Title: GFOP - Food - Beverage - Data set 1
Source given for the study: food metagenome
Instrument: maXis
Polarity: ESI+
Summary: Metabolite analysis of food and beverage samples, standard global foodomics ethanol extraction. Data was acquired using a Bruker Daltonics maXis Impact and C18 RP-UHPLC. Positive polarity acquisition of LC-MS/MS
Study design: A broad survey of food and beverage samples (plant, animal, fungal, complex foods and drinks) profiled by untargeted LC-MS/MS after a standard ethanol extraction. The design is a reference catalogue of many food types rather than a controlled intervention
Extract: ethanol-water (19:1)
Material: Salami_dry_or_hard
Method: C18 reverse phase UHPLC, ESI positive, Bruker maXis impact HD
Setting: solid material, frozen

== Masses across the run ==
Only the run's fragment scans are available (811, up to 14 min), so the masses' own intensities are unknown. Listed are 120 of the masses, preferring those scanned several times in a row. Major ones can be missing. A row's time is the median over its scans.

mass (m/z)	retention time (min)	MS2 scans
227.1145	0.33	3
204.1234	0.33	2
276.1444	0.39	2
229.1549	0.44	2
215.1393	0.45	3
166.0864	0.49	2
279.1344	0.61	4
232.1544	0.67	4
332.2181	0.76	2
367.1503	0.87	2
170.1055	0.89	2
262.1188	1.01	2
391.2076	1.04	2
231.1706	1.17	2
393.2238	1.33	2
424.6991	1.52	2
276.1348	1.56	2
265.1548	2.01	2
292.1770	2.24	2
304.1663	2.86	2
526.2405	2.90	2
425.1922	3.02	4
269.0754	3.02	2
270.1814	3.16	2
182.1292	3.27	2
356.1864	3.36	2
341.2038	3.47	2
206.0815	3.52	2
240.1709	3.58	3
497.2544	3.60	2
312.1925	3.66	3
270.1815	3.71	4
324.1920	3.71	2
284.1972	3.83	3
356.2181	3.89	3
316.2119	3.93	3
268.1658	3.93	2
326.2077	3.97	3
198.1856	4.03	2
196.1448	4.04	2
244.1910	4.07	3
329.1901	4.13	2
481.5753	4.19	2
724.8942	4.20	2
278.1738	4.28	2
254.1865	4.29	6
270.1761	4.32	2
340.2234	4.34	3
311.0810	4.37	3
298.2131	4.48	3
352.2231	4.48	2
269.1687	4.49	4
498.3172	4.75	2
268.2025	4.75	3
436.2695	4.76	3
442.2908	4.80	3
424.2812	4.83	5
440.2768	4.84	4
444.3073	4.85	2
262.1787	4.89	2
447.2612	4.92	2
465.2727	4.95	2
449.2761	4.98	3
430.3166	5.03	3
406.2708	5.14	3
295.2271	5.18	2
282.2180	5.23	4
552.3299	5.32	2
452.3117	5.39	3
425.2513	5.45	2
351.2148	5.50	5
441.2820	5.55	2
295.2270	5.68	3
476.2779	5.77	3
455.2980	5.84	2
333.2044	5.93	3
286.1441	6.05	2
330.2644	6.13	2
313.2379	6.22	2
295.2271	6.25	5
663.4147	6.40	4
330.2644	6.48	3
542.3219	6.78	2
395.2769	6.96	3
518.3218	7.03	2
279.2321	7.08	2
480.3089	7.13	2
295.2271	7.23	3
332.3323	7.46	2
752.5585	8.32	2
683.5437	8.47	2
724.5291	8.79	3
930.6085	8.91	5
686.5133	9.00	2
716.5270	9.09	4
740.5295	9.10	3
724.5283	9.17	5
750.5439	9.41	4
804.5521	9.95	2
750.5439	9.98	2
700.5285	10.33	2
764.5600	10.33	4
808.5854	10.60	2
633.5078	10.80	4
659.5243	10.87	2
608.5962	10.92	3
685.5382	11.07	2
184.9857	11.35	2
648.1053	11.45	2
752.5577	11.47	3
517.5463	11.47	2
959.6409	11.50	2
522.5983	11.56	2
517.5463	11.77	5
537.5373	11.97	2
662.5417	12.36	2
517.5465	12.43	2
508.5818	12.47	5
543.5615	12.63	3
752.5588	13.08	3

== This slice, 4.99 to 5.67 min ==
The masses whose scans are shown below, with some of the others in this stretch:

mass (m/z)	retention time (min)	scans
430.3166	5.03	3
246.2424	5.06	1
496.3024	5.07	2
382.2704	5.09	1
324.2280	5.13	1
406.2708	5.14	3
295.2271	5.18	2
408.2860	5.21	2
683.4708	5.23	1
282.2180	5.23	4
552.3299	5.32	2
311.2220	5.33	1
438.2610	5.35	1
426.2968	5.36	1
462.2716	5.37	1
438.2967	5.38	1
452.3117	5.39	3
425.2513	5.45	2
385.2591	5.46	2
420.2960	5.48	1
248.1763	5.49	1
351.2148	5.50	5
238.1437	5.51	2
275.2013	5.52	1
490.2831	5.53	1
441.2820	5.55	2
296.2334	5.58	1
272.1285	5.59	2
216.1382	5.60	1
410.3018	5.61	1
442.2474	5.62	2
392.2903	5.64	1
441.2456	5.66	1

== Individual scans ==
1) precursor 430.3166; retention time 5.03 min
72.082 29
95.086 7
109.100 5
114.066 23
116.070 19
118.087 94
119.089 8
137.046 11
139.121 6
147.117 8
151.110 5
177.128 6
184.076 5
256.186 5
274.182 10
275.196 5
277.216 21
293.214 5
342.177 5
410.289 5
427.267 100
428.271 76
By mass alone: 147.117 C11H15+, 137.046 C5H5N4O+, 118.087 C5H12NO2+, 116.070 C5H10NO2+.

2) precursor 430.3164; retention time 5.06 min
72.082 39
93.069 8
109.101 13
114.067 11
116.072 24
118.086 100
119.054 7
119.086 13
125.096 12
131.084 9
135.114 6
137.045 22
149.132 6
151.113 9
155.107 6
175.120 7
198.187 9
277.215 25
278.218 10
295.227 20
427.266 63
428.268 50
By mass alone: 155.107 C9H15O2+, 135.114 C5H15N2O2+, 125.096 C8H13O+, 109.101 C8H13+.

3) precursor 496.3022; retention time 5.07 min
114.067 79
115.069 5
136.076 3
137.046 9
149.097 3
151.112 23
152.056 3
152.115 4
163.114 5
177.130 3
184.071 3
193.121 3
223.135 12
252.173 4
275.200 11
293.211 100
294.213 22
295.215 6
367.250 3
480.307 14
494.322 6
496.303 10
By mass alone: 151.112 C10H15O+, 137.046 C5H5N4O+, 114.067 C4H8N3O+.

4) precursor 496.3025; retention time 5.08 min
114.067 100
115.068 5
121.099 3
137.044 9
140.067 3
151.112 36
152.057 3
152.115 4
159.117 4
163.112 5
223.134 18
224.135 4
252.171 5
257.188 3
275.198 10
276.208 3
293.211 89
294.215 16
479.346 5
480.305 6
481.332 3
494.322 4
By mass alone: 163.112 C11H15O+, 151.112 C10H15O+.

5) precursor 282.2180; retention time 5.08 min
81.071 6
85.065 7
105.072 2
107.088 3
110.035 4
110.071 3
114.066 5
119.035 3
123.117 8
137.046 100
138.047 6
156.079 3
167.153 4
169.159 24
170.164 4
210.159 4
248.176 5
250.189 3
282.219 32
Ion C15H28N3O2+, likely [M+H]+ of C15H27N3O2; structure open. A better scan would help confirm this. (p = 0.76).
Fragment ions:
81.071: C6H9+
85.065: C5H9O+
110.035: C4H4N3O+
114.066: C4H8N3O+
123.117: C9H15+
137.046: C7H7NO2+•
169.159: C11H21O+
248.176: C14H22N3O+
282.219: C15H28N3O2+ (precursor)

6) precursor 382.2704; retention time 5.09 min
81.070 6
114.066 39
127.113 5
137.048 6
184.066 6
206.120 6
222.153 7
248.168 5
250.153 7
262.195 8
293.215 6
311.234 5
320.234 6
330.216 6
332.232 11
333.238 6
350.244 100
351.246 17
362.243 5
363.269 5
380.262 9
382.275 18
Tentative composition C20H36N3O4+. (p = 0.57).
Fragment ions:
81.070: C6H9+
114.066: C4H8N3O+
127.113: C8H15O+
311.234: C17H31N2O3+ (C3H5NO lost)
320.234: C18H30N3O2+ (C2H6O2 lost)
350.244: C19H32N3O3+ (CH4O lost)

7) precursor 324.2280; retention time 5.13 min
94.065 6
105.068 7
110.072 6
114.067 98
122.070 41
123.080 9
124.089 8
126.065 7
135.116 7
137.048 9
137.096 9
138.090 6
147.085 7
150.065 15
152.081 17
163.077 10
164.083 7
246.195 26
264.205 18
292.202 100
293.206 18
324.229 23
Mass differences fit CH4O to 292.202. By mass alone: 114.067 C4H8N3O+, 110.072 C5H8N3+, 94.065 C6H8N+.

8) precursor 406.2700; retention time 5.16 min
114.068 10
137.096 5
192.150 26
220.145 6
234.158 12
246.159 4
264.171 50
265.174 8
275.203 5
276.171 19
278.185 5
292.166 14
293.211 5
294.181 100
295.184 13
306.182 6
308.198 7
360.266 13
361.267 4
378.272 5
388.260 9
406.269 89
Tentative composition C22H36N3O4+. (p = 0.87).
Fragment ions:
137.096: C9H13O+
192.150: C11H18N3+
220.145: C12H18N3O+
264.171: C14H22N3O2+
276.171: C15H22N3O2+
292.166: C15H22N3O3+
293.211: C18H29O3+
294.181: C15H24N3O3+
306.182: C16H24N3O3+
308.198: C16H26N3O3+ (C6H10O lost)
360.266: C21H34N3O2+ (CH2O2 lost)
388.260: C22H34N3O3+ (H2O lost)
406.269: C22H36N3O4+ (precursor)

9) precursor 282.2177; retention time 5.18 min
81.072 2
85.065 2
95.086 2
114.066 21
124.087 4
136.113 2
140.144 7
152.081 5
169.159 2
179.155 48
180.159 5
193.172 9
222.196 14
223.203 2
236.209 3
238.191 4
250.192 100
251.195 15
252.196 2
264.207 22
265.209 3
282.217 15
Ion C15H28N3O2+, likely [M+H]+ of C15H27N3O2; structure open. (p = 0.81).
Fragment ions:
114.066: C4H8N3O+
124.087: C6H10N3+
140.144: C9H18N+
152.081: C7H10N3O+
179.155: C11H19N2+
222.196: C13H24N3+ (C2H4O2 lost)
250.192: C14H24N3O+ (CH4O lost)
264.207: C15H26N3O+ (H2O lost)
282.217: C15H28N3O2+ (precursor)

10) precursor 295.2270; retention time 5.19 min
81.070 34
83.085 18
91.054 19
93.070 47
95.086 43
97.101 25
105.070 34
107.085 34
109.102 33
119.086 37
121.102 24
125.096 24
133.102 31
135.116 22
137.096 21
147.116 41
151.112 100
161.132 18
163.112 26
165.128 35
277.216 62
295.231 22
Ion formula C18H31O3+; adduct and structure open. (p = 1.00). Class: Fatty Acyls.
Fragment ions:
81.070: C6H9+
83.085: C6H11+
91.054: C7H7+
93.070: C7H9+
95.086: C7H11+
97.101: C7H13+
105.070: C8H9+
107.085: C8H11+
109.102: C8H13+
119.086: C9H11+
121.102: C9H13+
125.096: C8H13O+
133.102: C10H13+
137.096: C9H13O+
151.112: C10H15O+
161.132: C12H17+
163.112: C11H15O+
165.128: C11H17O+
277.216: C18H29O2+ (H2O lost)

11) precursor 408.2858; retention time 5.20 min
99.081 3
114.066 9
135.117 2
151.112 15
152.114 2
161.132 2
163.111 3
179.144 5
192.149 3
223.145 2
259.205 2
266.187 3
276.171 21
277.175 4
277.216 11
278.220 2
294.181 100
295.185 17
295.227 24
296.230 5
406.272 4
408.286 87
Best formula C22H37N3O4 as [M+H]+; not identified further.
Fragment ions:
114.066: C4H8N3O+
151.112: C10H15O+
179.144: C12H19O+
276.171: C15H22N3O2+
277.216: C18H29O2+
294.181: C15H24N3O3+
295.227: C18H31O3+
408.286: C22H38N3O4+ (precursor)

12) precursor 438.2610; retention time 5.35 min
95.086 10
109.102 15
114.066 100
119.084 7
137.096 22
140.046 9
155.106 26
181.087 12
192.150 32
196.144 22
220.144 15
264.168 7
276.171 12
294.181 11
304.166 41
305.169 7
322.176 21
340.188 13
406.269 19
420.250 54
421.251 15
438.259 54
Tentative composition C22H36N3O6+. (p = 0.87).
Fragment ions:
95.086: C7H11+
109.102: C8H13+
114.066: C4H8N3O+
137.096: C9H13O+
140.046: C5H6N3O2+
155.106: C9H15O2+
181.087: C10H13O3+
192.150: C11H18N3+
196.144: C10H18N3O+
276.171: C15H22N3O2+
294.181: C15H24N3O3+
304.166: C16H22N3O3+
322.176: C16H24N3O4+
340.188: C16H26N3O5+ (C6H10O lost)
420.250: C22H34N3O5+ (H2O lost)
438.259: C22H36N3O6+ (precursor)

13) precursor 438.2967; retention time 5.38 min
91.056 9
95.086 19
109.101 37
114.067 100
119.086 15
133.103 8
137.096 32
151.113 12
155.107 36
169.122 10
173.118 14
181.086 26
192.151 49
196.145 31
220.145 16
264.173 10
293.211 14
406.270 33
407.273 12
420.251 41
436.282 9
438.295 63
Mass differences fit CH4O to 406.270. By mass alone: 173.118 C9H17O3+, 155.107 C9H15O2+, 137.096 C9H13O+, 119.086 C9H11+, 114.067 C4H8N3O+, 109.101 C8H13+.

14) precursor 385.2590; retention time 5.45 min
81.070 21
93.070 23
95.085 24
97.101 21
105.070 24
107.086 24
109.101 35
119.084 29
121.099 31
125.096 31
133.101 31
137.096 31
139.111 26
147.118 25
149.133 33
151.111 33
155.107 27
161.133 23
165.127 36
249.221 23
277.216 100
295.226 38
By mass alone: 161.133 C12H17+, 155.107 C9H15O2+, 149.133 C11H17+, 137.096 C9H13O+, 125.096 C8H13O+, 109.101 C8H13+, 107.086 C8H11+, 105.070 C8H9+, 97.101 C7H13+, 95.085 C7H11+, 93.070 C7H9+, 81.070 C6H9+.

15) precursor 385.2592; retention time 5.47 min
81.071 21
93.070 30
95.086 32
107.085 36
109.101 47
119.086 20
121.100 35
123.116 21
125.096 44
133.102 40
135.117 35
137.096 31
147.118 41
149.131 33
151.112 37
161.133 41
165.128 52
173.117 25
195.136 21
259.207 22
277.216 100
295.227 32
By mass alone: 173.117 C9H17O3+, 165.128 C11H17O+, 161.133 C12H17+, 151.112 C10H15O+, 147.118 C11H15+, 137.096 C9H13O+, 135.117 C10H15+, 133.102 C10H13+, 119.086 C9H11+, 109.101 C8H13+, 107.085 C8H11+, 95.086 C7H11+, 93.070 C7H9+.

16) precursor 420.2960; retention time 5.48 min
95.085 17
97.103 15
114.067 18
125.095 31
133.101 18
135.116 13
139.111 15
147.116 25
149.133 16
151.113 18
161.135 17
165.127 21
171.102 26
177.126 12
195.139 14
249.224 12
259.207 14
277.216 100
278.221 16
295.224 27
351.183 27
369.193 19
By mass alone: 171.102 C9H15O3+, 149.133 C11H17+, 133.101 C10H13+, 114.067 C4H8N3O+.

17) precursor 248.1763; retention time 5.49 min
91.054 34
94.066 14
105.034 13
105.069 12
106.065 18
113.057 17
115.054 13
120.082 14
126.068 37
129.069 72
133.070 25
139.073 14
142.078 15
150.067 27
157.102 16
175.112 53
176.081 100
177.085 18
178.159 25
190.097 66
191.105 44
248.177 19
Tentative composition C14H22N3O+. (p = 0.54).
Fragment ions:
91.054: C7H7+
94.066: C6H8N+
105.034: C7H5O+
105.069: C8H9+
106.065: C7H8N+
115.054: C9H7+
120.082: C8H10N+
129.069: C10H9+
142.078: C11H10+•
150.067: C7H8N3O+ (C7H14 lost)
157.102: C12H13+ (C2H9N3O lost)
175.112: C12H15O+ (C2H7N3 lost)
176.081: C9H10N3O+ (C5H12 lost)
178.159: C12H20N+ (C2H2N2O lost)
190.097: C10H12N3O+ (C4H10 lost)
191.105: C10H13N3O+•
248.177: C14H22N3O+ (precursor)

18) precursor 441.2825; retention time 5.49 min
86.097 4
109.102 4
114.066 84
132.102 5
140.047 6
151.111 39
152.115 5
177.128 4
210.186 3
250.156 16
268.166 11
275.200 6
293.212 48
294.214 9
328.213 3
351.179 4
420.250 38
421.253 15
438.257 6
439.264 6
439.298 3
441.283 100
By mass alone: 132.102 C6H14NO2+, 114.066 C4H8N3O+.

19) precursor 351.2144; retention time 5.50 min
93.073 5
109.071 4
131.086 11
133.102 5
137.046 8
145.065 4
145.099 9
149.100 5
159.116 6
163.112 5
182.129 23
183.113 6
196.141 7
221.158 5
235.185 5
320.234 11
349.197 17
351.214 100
Ion formula C18H32NaO5+; adduct and structure open. This ion alone may not settle the call.

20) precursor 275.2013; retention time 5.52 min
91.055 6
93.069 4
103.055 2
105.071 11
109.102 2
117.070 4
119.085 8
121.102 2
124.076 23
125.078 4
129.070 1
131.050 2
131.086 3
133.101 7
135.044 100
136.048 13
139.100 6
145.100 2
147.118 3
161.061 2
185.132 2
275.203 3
Ion formula C18H27O2+; adduct and structure open. (p = 0.99).
Structure candidates for C18H26O2 [M+H]+, most likely first:
5-undec-1-enyl-1,3-benzodioxole, CCCCCCCCCC=Cc1ccc2c(c1)OCO2: 14%
none of these: 86%
Fragment ions:
91.055: C7H7+
105.071: C8H9+
119.085: C9H11+
133.101: C10H13+
135.044: C8H7O2+
275.203: C18H27O2+ (precursor)

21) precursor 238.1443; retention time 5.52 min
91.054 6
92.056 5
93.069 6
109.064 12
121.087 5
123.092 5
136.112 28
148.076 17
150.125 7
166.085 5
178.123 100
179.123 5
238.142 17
Ion C13H20NO3+, likely [M+H]+ of C13H19NO3; structure open. (p = 0.84).
Fragment ions:
91.054: C7H7+
93.069: C7H9+
109.064: C7H9O+
121.087: C5H13O3+
136.112: C9H14N+
148.076: C9H10NO+ (C4H10O2 lost)
178.123: C11H16NO+ (C2H4O2 lost)
238.142: C13H20NO3+ (precursor)

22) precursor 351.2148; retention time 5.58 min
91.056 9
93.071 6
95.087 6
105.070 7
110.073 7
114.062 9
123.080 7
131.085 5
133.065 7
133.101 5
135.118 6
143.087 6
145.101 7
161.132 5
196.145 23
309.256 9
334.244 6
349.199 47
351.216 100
Tentative composition C18H32NaO5+. This ion alone may not settle the call. (p = 0.83).
Fragment ions:
93.071: C7H9+
105.070: C8H9+
123.080: C8H11O+
131.085: C10H11+
133.065: C9H9O+
133.101: C10H13+
135.118: C10H15+
143.087: C11H11+
145.101: C11H13+
161.132: C12H17+
351.216: C18H32NaO5+ (precursor)

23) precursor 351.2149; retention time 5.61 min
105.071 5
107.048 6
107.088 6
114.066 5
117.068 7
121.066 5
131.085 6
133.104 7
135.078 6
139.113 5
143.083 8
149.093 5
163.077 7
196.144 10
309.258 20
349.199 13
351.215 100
Ion formula C18H32NaO5+; adduct and structure open. This ion alone may not settle the call.

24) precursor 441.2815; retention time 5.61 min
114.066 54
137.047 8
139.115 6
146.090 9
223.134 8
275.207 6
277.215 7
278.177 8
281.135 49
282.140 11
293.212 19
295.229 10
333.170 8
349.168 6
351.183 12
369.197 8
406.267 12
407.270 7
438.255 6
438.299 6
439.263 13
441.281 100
By mass alone: 114.066 C4H8N3O+.

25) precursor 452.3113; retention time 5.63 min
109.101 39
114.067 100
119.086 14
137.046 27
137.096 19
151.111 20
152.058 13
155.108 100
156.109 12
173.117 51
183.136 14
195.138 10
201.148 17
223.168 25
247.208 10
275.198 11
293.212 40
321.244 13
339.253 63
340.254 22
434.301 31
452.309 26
Mass differences fit H2O to 434.301. By mass alone: 137.096 C9H13O+, 137.046 C5H5N4O+, 119.086 C9H11+, 114.067 C4H8N3O+, 109.101 C8H13+.

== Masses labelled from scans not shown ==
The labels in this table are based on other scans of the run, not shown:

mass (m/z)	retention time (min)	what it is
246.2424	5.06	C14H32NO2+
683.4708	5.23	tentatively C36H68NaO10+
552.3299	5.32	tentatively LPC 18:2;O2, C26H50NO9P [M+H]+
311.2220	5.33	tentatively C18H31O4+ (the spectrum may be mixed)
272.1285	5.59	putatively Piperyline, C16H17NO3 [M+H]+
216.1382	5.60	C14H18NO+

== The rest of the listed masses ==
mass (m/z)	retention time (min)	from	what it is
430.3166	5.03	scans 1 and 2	not assigned
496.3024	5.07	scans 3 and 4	not assigned
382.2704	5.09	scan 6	tentatively C20H36N3O4+
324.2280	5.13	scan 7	not assigned
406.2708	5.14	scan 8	tentatively C22H36N3O4+
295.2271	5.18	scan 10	C18H31O3+
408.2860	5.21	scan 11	probably C22H37N3O4 [M+H]+
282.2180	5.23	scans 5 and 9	probably C15H27N3O2 [M+H]+
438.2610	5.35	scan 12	tentatively C22H36N3O6+
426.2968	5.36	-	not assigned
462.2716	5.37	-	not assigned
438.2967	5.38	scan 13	not assigned
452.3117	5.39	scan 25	not assigned
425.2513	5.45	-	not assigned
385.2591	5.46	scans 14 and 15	not assigned
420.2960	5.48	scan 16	not assigned
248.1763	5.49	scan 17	tentatively C14H22N3O+
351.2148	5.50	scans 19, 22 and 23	probably C18H32NaO5+
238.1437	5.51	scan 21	probably C13H19NO3 [M+H]+
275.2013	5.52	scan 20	C18H27O2+
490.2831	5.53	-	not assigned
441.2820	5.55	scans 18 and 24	not assigned
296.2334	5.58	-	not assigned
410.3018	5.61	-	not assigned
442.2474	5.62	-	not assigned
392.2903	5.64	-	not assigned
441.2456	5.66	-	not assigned